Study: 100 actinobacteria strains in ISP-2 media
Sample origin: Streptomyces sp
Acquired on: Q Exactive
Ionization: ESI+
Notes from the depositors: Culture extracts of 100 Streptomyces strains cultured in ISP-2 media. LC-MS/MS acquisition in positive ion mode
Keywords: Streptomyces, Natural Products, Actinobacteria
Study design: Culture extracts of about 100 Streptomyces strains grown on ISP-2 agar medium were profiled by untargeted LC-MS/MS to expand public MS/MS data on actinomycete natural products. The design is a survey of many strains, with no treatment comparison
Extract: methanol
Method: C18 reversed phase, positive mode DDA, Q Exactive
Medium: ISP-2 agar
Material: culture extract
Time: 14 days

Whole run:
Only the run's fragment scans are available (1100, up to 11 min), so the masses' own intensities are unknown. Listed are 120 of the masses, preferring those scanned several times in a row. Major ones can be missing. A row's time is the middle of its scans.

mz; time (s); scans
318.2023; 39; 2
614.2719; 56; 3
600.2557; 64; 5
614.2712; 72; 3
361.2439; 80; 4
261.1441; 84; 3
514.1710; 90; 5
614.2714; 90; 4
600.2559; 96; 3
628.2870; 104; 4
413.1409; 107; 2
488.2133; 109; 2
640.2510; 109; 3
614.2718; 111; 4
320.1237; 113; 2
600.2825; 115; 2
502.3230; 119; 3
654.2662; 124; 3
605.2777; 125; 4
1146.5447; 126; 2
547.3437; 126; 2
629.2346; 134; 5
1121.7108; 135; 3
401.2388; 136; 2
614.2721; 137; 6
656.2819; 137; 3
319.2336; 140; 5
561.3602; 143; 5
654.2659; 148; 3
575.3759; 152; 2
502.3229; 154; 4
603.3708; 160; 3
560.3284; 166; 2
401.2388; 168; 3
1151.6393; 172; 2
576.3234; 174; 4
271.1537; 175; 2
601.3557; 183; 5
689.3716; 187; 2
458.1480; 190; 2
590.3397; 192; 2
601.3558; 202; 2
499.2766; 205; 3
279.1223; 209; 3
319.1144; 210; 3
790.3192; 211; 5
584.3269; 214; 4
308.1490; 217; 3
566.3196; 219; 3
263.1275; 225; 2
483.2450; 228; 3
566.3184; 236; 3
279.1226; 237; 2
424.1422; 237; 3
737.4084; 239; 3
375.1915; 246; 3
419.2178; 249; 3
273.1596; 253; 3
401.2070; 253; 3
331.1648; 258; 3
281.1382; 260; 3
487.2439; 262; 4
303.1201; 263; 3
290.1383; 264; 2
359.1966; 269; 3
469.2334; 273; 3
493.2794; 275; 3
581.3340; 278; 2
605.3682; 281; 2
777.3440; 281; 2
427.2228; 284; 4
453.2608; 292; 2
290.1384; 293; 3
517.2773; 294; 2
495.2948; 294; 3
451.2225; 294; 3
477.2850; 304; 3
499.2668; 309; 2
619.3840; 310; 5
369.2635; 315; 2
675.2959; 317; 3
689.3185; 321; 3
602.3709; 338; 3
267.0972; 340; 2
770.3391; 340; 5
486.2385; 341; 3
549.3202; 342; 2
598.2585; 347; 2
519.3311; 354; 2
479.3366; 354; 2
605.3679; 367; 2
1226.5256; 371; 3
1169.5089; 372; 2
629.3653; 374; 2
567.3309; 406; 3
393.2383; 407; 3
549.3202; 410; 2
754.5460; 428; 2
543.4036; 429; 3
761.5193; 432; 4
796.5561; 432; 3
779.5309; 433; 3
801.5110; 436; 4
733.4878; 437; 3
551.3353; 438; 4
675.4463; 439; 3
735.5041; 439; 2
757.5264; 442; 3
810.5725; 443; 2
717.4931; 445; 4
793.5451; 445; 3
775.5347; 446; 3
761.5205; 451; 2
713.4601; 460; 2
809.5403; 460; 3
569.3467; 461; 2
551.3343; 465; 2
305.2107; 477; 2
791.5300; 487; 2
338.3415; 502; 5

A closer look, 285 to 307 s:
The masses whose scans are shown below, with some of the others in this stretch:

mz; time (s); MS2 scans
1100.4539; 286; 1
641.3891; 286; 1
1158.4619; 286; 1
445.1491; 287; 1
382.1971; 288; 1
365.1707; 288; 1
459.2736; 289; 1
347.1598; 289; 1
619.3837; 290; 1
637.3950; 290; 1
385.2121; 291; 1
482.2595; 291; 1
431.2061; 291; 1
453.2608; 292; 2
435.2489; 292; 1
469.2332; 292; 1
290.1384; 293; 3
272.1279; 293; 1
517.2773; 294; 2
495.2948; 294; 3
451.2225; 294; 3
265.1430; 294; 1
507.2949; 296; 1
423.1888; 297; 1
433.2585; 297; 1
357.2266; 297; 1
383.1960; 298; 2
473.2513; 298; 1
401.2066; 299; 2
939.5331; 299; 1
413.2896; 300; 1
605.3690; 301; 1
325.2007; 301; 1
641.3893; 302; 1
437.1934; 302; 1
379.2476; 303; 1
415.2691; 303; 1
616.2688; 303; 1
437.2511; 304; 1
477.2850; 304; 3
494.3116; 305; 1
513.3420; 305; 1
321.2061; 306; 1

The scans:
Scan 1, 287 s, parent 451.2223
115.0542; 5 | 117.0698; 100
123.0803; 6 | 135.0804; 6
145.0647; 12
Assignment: Ion formula C26H31N2O5+; adduct and structure open.
Peaks: 115.0542 C9H7+; 117.0698 C9H9+; 135.0804 C9H11O+; 145.0647 C10H9O+

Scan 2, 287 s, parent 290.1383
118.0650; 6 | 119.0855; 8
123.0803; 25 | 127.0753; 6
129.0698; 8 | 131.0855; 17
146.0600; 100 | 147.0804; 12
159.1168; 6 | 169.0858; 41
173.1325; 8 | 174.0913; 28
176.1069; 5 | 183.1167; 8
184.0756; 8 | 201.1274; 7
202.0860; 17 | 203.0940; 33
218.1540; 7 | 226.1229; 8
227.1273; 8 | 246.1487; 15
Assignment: C16H20NO4+; most likely C16H19NO4 as [M+H]+. No structure assigned.
Peaks: 118.0650 C8H8N+; 119.0855 C9H11+; 127.0753 C7H11O2+; 129.0698 C10H9+; 131.0855 C10H11+; 146.0600 C9H8NO+; 147.0804 C10H11O+; 159.1168 C12H15+; 169.0858 C9H13O3+; 173.1325 C13H17+; 174.0913 C11H12NO+; 176.1069 C11H14NO+; 183.1167 C14H15+; 184.0756 C12H10NO+; 201.1274 C14H17O+; 202.0860 C12H12NO2+; 203.0940 C12H13NO2+•; 218.1540 C14H20NO+; 226.1229 C15H16NO+; 246.1487 C15H20NO2+

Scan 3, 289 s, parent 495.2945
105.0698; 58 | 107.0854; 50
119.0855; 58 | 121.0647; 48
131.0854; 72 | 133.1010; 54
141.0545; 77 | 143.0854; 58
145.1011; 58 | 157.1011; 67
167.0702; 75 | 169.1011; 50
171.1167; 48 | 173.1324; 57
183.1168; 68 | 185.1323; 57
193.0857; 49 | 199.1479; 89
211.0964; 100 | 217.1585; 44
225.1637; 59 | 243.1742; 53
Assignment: Ion formula C27H43O8+; adduct and structure open.
Peaks: 105.0698 C8H9+; 107.0854 C8H11+; 119.0855 C9H11+; 121.0647 C8H9O+; 131.0854 C10H11+; 133.1010 C10H13+; 141.0545 C7H9O3+; 143.0854 C11H11+; 145.1011 C11H13+; 157.1011 C12H13+; 167.0702 C9H11O3+; 169.1011 C13H13+; 171.1167 C13H15+; 173.1324 C13H17+; 183.1168 C14H15+; 185.1323 C14H17+; 193.0857 C11H13O3+; 199.1479 C15H19+; 211.0964 C11H15O4+; 217.1585 C15H21O+; 225.1637 C17H21+; 243.1742 C17H23O+

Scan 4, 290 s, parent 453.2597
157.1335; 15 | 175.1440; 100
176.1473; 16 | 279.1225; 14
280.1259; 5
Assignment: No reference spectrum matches. Ranked ion formulas (unconfirmed): C23H37N2O7+, score 0.24. By mass alone: 157.1335 C8H17N2O+.

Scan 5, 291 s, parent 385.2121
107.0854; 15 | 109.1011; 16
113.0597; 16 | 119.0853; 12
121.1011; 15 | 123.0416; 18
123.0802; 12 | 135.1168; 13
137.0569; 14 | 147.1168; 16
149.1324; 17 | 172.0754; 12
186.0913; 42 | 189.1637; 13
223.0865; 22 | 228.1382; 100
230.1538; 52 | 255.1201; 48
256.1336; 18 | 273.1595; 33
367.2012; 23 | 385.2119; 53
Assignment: Ion formula probably C22H29N2O4+.
Peaks: 107.0854 C8H11+; 109.1011 C8H13+; 113.0597 C6H9O2+; 119.0853 C9H11+; 121.1011 C9H13+; 135.1168 C10H15+; 147.1168 C11H15+; 149.1324 C11H17+; 172.0754 C11H10NO+; 186.0913 C12H12NO+; 189.1637 C14H21+; 223.0865 C14H11N2O+; 228.1382 C15H18NO+; 230.1538 C15H20NO+; 256.1336 C16H18NO2+; 273.1595 C16H21N2O2+; 367.2012 C22H27N2O3+; 385.2119 C22H29N2O4+ (precursor)

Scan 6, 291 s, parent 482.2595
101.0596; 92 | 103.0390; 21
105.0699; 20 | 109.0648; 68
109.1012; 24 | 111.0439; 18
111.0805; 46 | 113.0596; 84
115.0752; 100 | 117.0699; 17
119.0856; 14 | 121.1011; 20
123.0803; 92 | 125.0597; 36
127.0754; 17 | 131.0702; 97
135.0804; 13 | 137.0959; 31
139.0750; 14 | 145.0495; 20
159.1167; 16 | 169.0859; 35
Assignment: Ion formula probably C21H40NO11+. This spectrum alone may not be enough to confirm it.
Peaks: 101.0596 C5H9O2+; 103.0390 C4H7O3+; 105.0699 C8H9+; 109.0648 C7H9O+; 109.1012 C8H13+; 111.0439 C6H7O2+; 111.0805 C7H11O+; 113.0596 C6H9O2+; 115.0752 C6H11O2+; 117.0699 C9H9+; 119.0856 C9H11+; 121.1011 C9H13+; 125.0597 C7H9O2+; 127.0754 C7H11O2+; 131.0702 C6H11O3+; 135.0804 C9H11O+; 137.0959 C9H13O+; 139.0750 C8H11O2+; 145.0495 C6H9O4+; 159.1167 C12H15+; 169.0859 C9H13O3+

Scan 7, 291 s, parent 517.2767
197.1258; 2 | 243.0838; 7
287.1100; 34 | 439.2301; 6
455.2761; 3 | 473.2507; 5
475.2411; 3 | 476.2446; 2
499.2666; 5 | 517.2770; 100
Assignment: C27H42NaO8+; most likely C27H42O8 as [M+Na]+. No structure assigned.
Peaks: 243.0838 C9H16NaO6+; 287.1100 C11H20NaO7+; 439.2301 C21H36NaO8+; 455.2761 C26H40NaO5+; 473.2507 C25H38NaO7+; 499.2666 C27H40NaO7+; 517.2770 C27H42NaO8+ (precursor)

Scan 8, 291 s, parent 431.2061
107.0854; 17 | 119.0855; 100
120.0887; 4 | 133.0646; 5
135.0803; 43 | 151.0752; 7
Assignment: Ion formula probably C24H31O7+.
Peaks: 107.0854 C8H11+; 119.0855 C9H11+; 133.0646 C9H9O+; 135.0803 C9H11O+; 151.0752 C9H11O2+

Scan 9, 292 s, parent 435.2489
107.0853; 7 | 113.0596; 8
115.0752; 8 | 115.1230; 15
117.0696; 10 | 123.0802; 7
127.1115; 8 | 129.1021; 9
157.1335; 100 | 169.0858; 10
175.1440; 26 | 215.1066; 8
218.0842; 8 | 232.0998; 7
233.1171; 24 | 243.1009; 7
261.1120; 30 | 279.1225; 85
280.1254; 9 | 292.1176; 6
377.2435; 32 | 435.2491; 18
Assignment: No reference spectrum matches. Ranked ion formulas (unconfirmed): C23H35N2O6+, score 0.56. Assuming C23H35N2O6+: fragment formulas: 377.2435 C21H33N2O4+, 292.1176 C15H18NO5+, 279.1225 C15H19O5+, 261.1120 C15H17O4+, 243.1009 C15H15O3+, 233.1171 C14H17O3+, 215.1066 C14H15O2+, 175.1440 C8H19N2O2+, 169.0858 C9H13O3+, 157.1335 C8H17N2O+, 129.1021 C6H13N2O+, 127.1115 C8H15O+, 117.0696 C9H9+, 115.1230 C6H15N2+, 115.0752 C6H11O2+, 113.0596 C6H9O2+, 107.0853 C8H11+.

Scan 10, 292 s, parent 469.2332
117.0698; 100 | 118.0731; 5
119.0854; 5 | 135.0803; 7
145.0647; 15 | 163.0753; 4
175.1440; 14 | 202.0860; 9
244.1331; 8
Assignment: Ion formula probably C26H33N2O6+.
Peaks: 117.0698 C9H9+; 119.0854 C9H11+; 135.0803 C9H11O+; 145.0647 C10H9O+; 163.0753 C10H11O2+; 175.1440 C8H19N2O2+; 202.0860 C12H12NO2+; 244.1331 C15H18NO2+

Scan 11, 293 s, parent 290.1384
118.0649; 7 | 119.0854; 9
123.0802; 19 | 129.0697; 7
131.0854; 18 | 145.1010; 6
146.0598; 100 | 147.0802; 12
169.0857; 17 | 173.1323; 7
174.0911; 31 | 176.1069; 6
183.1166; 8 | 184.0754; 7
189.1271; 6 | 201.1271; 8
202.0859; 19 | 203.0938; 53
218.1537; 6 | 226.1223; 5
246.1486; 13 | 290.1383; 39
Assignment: C16H20NO4+; most likely C16H19NO4 as [M+H]+. No structure assigned.
Peaks: 118.0649 C8H8N+; 119.0854 C9H11+; 129.0697 C10H9+; 131.0854 C10H11+; 145.1010 C11H13+; 146.0598 C9H8NO+; 147.0802 C10H11O+; 169.0857 C9H13O3+; 173.1323 C13H17+; 174.0911 C11H12NO+; 176.1069 C11H14NO+; 183.1166 C14H15+; 184.0754 C12H10NO+; 189.1271 C13H17O+; 201.1271 C14H17O+; 202.0859 C12H12NO2+; 203.0938 C12H13NO2+•; 218.1537 C14H20NO+; 226.1223 C15H16NO+; 246.1486 C15H20NO2+; 290.1383 C16H20NO4+ (precursor)

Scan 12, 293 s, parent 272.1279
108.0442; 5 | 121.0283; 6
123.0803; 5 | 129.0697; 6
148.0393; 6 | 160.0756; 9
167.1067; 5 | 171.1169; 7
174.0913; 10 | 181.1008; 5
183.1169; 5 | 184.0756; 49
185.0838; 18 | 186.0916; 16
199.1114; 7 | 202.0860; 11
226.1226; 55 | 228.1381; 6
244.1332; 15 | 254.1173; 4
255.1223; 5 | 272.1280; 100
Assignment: Elutes with scan 2, and the two masses fit one molecule, C16H19NO4, as [M+H]+ there and [M+H-H2O]+ here. So this ion is probably C16H18NO3+.
Peaks: 108.0442 C6H6NO+; 121.0283 C7H5O2+; 129.0697 C10H9+; 148.0393 C8H6NO2+; 160.0756 C10H10NO+; 167.1067 C10H15O2+; 171.1169 C13H15+; 174.0913 C11H12NO+; 181.1008 C14H13+; 183.1169 C14H15+; 184.0756 C12H10NO+; 185.0838 C12H11NO+•; 186.0916 C12H12NO+; 199.1114 C14H15O+; 202.0860 C12H12NO2+; 226.1226 C15H16NO+; 228.1381 C15H18NO+; 244.1332 C15H18NO2+; 254.1173 C16H16NO2+; 272.1280 C16H18NO3+ (precursor)

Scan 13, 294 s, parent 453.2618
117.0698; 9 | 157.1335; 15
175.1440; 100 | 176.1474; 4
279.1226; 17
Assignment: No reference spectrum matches. Ranked ion formulas (unconfirmed): C22H38N4O4P+, score 0.12. By mass alone: 157.1335 C8H17N2O+, 117.0698 C9H9+.

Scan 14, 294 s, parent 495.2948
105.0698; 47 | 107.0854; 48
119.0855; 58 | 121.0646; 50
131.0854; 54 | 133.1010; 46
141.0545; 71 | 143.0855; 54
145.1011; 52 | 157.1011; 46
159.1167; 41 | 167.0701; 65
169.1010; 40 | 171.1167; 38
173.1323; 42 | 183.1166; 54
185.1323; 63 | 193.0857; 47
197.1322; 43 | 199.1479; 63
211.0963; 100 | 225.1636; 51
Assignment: Comes out with scan 7, and the two masses fit one molecule, C27H42O8, as [M+Na]+ there and [M+H]+ here. So this ion is probably C27H43O8+.
Peaks: 105.0698 C8H9+; 107.0854 C8H11+; 119.0855 C9H11+; 121.0646 C8H9O+; 131.0854 C10H11+; 133.1010 C10H13+; 141.0545 C7H9O3+; 143.0855 C11H11+; 145.1011 C11H13+; 157.1011 C12H13+; 159.1167 C12H15+; 167.0701 C9H11O3+; 169.1010 C13H13+; 171.1167 C13H15+; 173.1323 C13H17+; 183.1166 C14H15+; 185.1323 C14H17+; 193.0857 C11H13O3+; 197.1322 C15H17+; 199.1479 C15H19+; 211.0963 C11H15O4+; 225.1636 C17H21+

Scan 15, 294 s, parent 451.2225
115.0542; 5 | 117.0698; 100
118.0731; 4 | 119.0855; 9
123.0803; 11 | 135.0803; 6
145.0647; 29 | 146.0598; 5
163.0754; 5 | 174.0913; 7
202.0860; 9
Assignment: Ion formula C26H31N2O5+; adduct and structure open.
Peaks: 115.0542 C9H7+; 117.0698 C9H9+; 119.0855 C9H11+; 135.0803 C9H11O+; 145.0647 C10H9O+; 146.0598 C9H8NO+; 163.0754 C10H11O2+; 174.0913 C11H12NO+; 202.0860 C12H12NO2+

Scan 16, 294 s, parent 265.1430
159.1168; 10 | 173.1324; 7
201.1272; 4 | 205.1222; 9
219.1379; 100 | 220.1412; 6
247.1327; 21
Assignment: Level 3: related to the [M+H]+ ion of 8,9-epoxy-14-oxo-germacra-1,10E,4,5Z,7,11-trienolide, C=C1C(=O)OC2C=C(C)CCC=C(C=O)C3OC3C12, with +H4 (+4.0313 Da). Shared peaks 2, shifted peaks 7. Likely C15H20O4, observed as [M+H]+. The link is tentative.
Peaks: 159.1168 C12H15+; 173.1324 C13H17+; 201.1272 C14H17O+; 205.1222 C13H17O2+; 219.1379 C14H19O2+; 247.1327 C15H19O3+

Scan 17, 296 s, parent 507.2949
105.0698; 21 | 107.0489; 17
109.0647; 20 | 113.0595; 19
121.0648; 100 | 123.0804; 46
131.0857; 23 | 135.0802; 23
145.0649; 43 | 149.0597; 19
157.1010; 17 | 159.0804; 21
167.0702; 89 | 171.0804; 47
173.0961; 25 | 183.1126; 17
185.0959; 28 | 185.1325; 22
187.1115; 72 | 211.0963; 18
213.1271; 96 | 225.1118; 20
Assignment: Ion formula probably C28H43O8+.
Peaks: 105.0698 C8H9+; 107.0489 C7H7O+; 109.0647 C7H9O+; 113.0595 C6H9O2+; 121.0648 C8H9O+; 131.0857 C10H11+; 135.0802 C9H11O+; 145.0649 C10H9O+; 149.0597 C9H9O2+; 157.1010 C12H13+; 159.0804 C11H11O+; 167.0702 C9H11O3+; 171.0804 C12H11O+; 173.0961 C12H13O+; 185.0959 C13H13O+; 185.1325 C14H17+; 187.1115 C13H15O+; 211.0963 C11H15O4+; 213.1271 C15H17O+; 225.1118 C12H17O4+

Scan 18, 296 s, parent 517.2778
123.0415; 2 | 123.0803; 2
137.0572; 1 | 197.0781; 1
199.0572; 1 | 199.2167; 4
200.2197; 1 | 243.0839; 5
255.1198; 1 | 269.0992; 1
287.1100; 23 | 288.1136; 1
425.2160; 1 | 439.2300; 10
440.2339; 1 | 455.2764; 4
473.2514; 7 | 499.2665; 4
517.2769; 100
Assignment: C27H42NaO8+; most likely C27H42O8 as [M+Na]+. No structure assigned.
Peaks: 123.0415 C5H8NaO2+; 137.0572 C6H10NaO2+; 197.0781 C8H14NaO4+; 199.0572 C7H12NaO5+; 243.0839 C9H16NaO6+; 255.1198 C11H20NaO5+; 269.0992 C11H18NaO6+; 287.1100 C11H20NaO7+; 439.2300 C21H36NaO8+; 455.2764 C26H40NaO5+; 499.2665 C27H40NaO7+; 517.2769 C27H42NaO8+ (precursor)

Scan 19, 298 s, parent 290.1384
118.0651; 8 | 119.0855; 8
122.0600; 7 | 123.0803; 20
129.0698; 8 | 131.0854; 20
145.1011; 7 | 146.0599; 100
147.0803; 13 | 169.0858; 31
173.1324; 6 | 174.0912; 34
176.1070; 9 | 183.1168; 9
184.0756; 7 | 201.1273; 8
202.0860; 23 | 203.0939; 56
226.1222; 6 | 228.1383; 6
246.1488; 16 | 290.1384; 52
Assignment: C16H20NO4+; most likely C16H19NO4 as [M+H]+. No structure assigned.
Peaks: 118.0651 C8H8N+; 119.0855 C9H11+; 122.0600 C7H8NO+; 129.0698 C10H9+; 131.0854 C10H11+; 145.1011 C11H13+; 146.0599 C9H8NO+; 147.0803 C10H11O+; 169.0858 C9H13O3+; 173.1324 C13H17+; 174.0912 C11H12NO+; 176.1070 C11H14NO+; 183.1168 C14H15+; 184.0756 C12H10NO+; 201.1273 C14H17O+; 202.0860 C12H12NO2+; 203.0939 C12H13NO2+•; 226.1222 C15H16NO+; 228.1383 C15H18NO+; 246.1488 C15H20NO2+; 290.1384 C16H20NO4+ (precursor)

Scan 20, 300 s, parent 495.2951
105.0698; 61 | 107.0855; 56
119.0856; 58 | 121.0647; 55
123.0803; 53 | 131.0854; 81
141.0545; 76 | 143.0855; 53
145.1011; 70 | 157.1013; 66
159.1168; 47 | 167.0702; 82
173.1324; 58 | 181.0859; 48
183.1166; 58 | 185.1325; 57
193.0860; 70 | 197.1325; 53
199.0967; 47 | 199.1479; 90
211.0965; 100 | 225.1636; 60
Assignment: Comes out with scan 7, and the two masses fit one molecule, C27H42O8, as [M+Na]+ there and [M+H]+ here. That would make the ion C27H43O8+.
Peaks: 105.0698 C8H9+; 107.0855 C8H11+; 119.0856 C9H11+; 121.0647 C8H9O+; 131.0854 C10H11+; 141.0545 C7H9O3+; 143.0855 C11H11+; 145.1011 C11H13+; 157.1013 C12H13+; 159.1168 C12H15+; 167.0702 C9H11O3+; 173.1324 C13H17+; 181.0859 C10H13O3+; 183.1166 C14H15+; 185.1325 C14H17+; 193.0860 C11H13O3+; 197.1325 C15H17+; 199.0967 C10H15O4+; 199.1479 C15H19+; 211.0965 C11H15O4+; 225.1636 C17H21+

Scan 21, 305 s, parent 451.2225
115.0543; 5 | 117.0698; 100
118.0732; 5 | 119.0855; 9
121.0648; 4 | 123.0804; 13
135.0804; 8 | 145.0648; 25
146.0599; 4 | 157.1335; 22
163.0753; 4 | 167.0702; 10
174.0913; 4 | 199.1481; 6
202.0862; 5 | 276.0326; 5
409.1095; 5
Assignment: C26H31N2O5+; most likely C26H30N2O5 as [M+H]+. No structure assigned.
Peaks: 115.0543 C9H7+; 117.0698 C9H9+; 119.0855 C9H11+; 121.0648 C8H9O+; 135.0804 C9H11O+; 145.0648 C10H9O+; 146.0599 C9H8NO+; 157.1335 C8H17N2O+; 163.0753 C10H11O2+; 167.0702 C9H11O3+; 174.0913 C11H12NO+; 199.1481 C15H19+; 202.0862 C12H12NO2+

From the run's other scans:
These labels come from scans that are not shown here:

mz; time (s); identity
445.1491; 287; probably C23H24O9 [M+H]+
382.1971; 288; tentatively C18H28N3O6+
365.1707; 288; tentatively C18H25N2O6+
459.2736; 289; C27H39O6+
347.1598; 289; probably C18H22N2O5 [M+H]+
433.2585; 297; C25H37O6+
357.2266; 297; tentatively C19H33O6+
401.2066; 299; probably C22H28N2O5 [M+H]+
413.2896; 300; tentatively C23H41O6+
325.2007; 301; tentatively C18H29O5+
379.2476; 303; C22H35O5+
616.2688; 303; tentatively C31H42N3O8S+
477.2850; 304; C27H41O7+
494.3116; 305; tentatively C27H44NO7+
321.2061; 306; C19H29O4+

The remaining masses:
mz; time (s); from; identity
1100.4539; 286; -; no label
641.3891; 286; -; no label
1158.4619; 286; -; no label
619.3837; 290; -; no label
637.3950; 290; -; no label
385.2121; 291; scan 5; tentatively C22H29N2O4+
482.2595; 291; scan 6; tentatively C21H40NO11+
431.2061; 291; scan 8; tentatively C24H31O7+
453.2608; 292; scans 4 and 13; no label
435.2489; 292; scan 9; no label
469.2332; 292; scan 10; tentatively C26H33N2O6+
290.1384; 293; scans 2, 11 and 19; probably C16H19NO4 [M+H]+
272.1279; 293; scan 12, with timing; probably [M+H-H2O]+ of the molecule that gives 290.1384 (C16H19NO4)
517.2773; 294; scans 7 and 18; probably C27H42O8 [M+Na]+
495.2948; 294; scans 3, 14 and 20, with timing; probably [M+H]+ of the molecule that gives 517.2773 (C27H42O8)
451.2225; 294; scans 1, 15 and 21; probably C26H30N2O5 [M+H]+
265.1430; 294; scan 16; probably C15H20O4 [M+H]+
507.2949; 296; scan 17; tentatively C28H43O8+
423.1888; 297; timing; probably [M+Na]+ of the molecule that gives 401.2066 (C22H28N2O5)
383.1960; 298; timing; probably [M+H-H2O]+ of the molecule that gives 401.2066 (C22H28N2O5)
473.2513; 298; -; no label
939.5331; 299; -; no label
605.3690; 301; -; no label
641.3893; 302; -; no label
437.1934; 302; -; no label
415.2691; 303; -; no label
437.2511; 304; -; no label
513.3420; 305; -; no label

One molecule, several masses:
- At 293 s, 2 masses probably come from one molecule, C16H19NO4: 290.1384 [M+H]+ and 272.1279 [M+H-H2O]+.
- At 294 s, 2 masses probably come from one molecule, C27H42O8: 517.2773 [M+Na]+ and 495.2948 [M+H]+.
- At 299 s, 3 masses probably come from one molecule, C22H28N2O5: 401.2066 [M+H]+, 423.1888 [M+Na]+ and 383.1960 [M+H-H2O]+.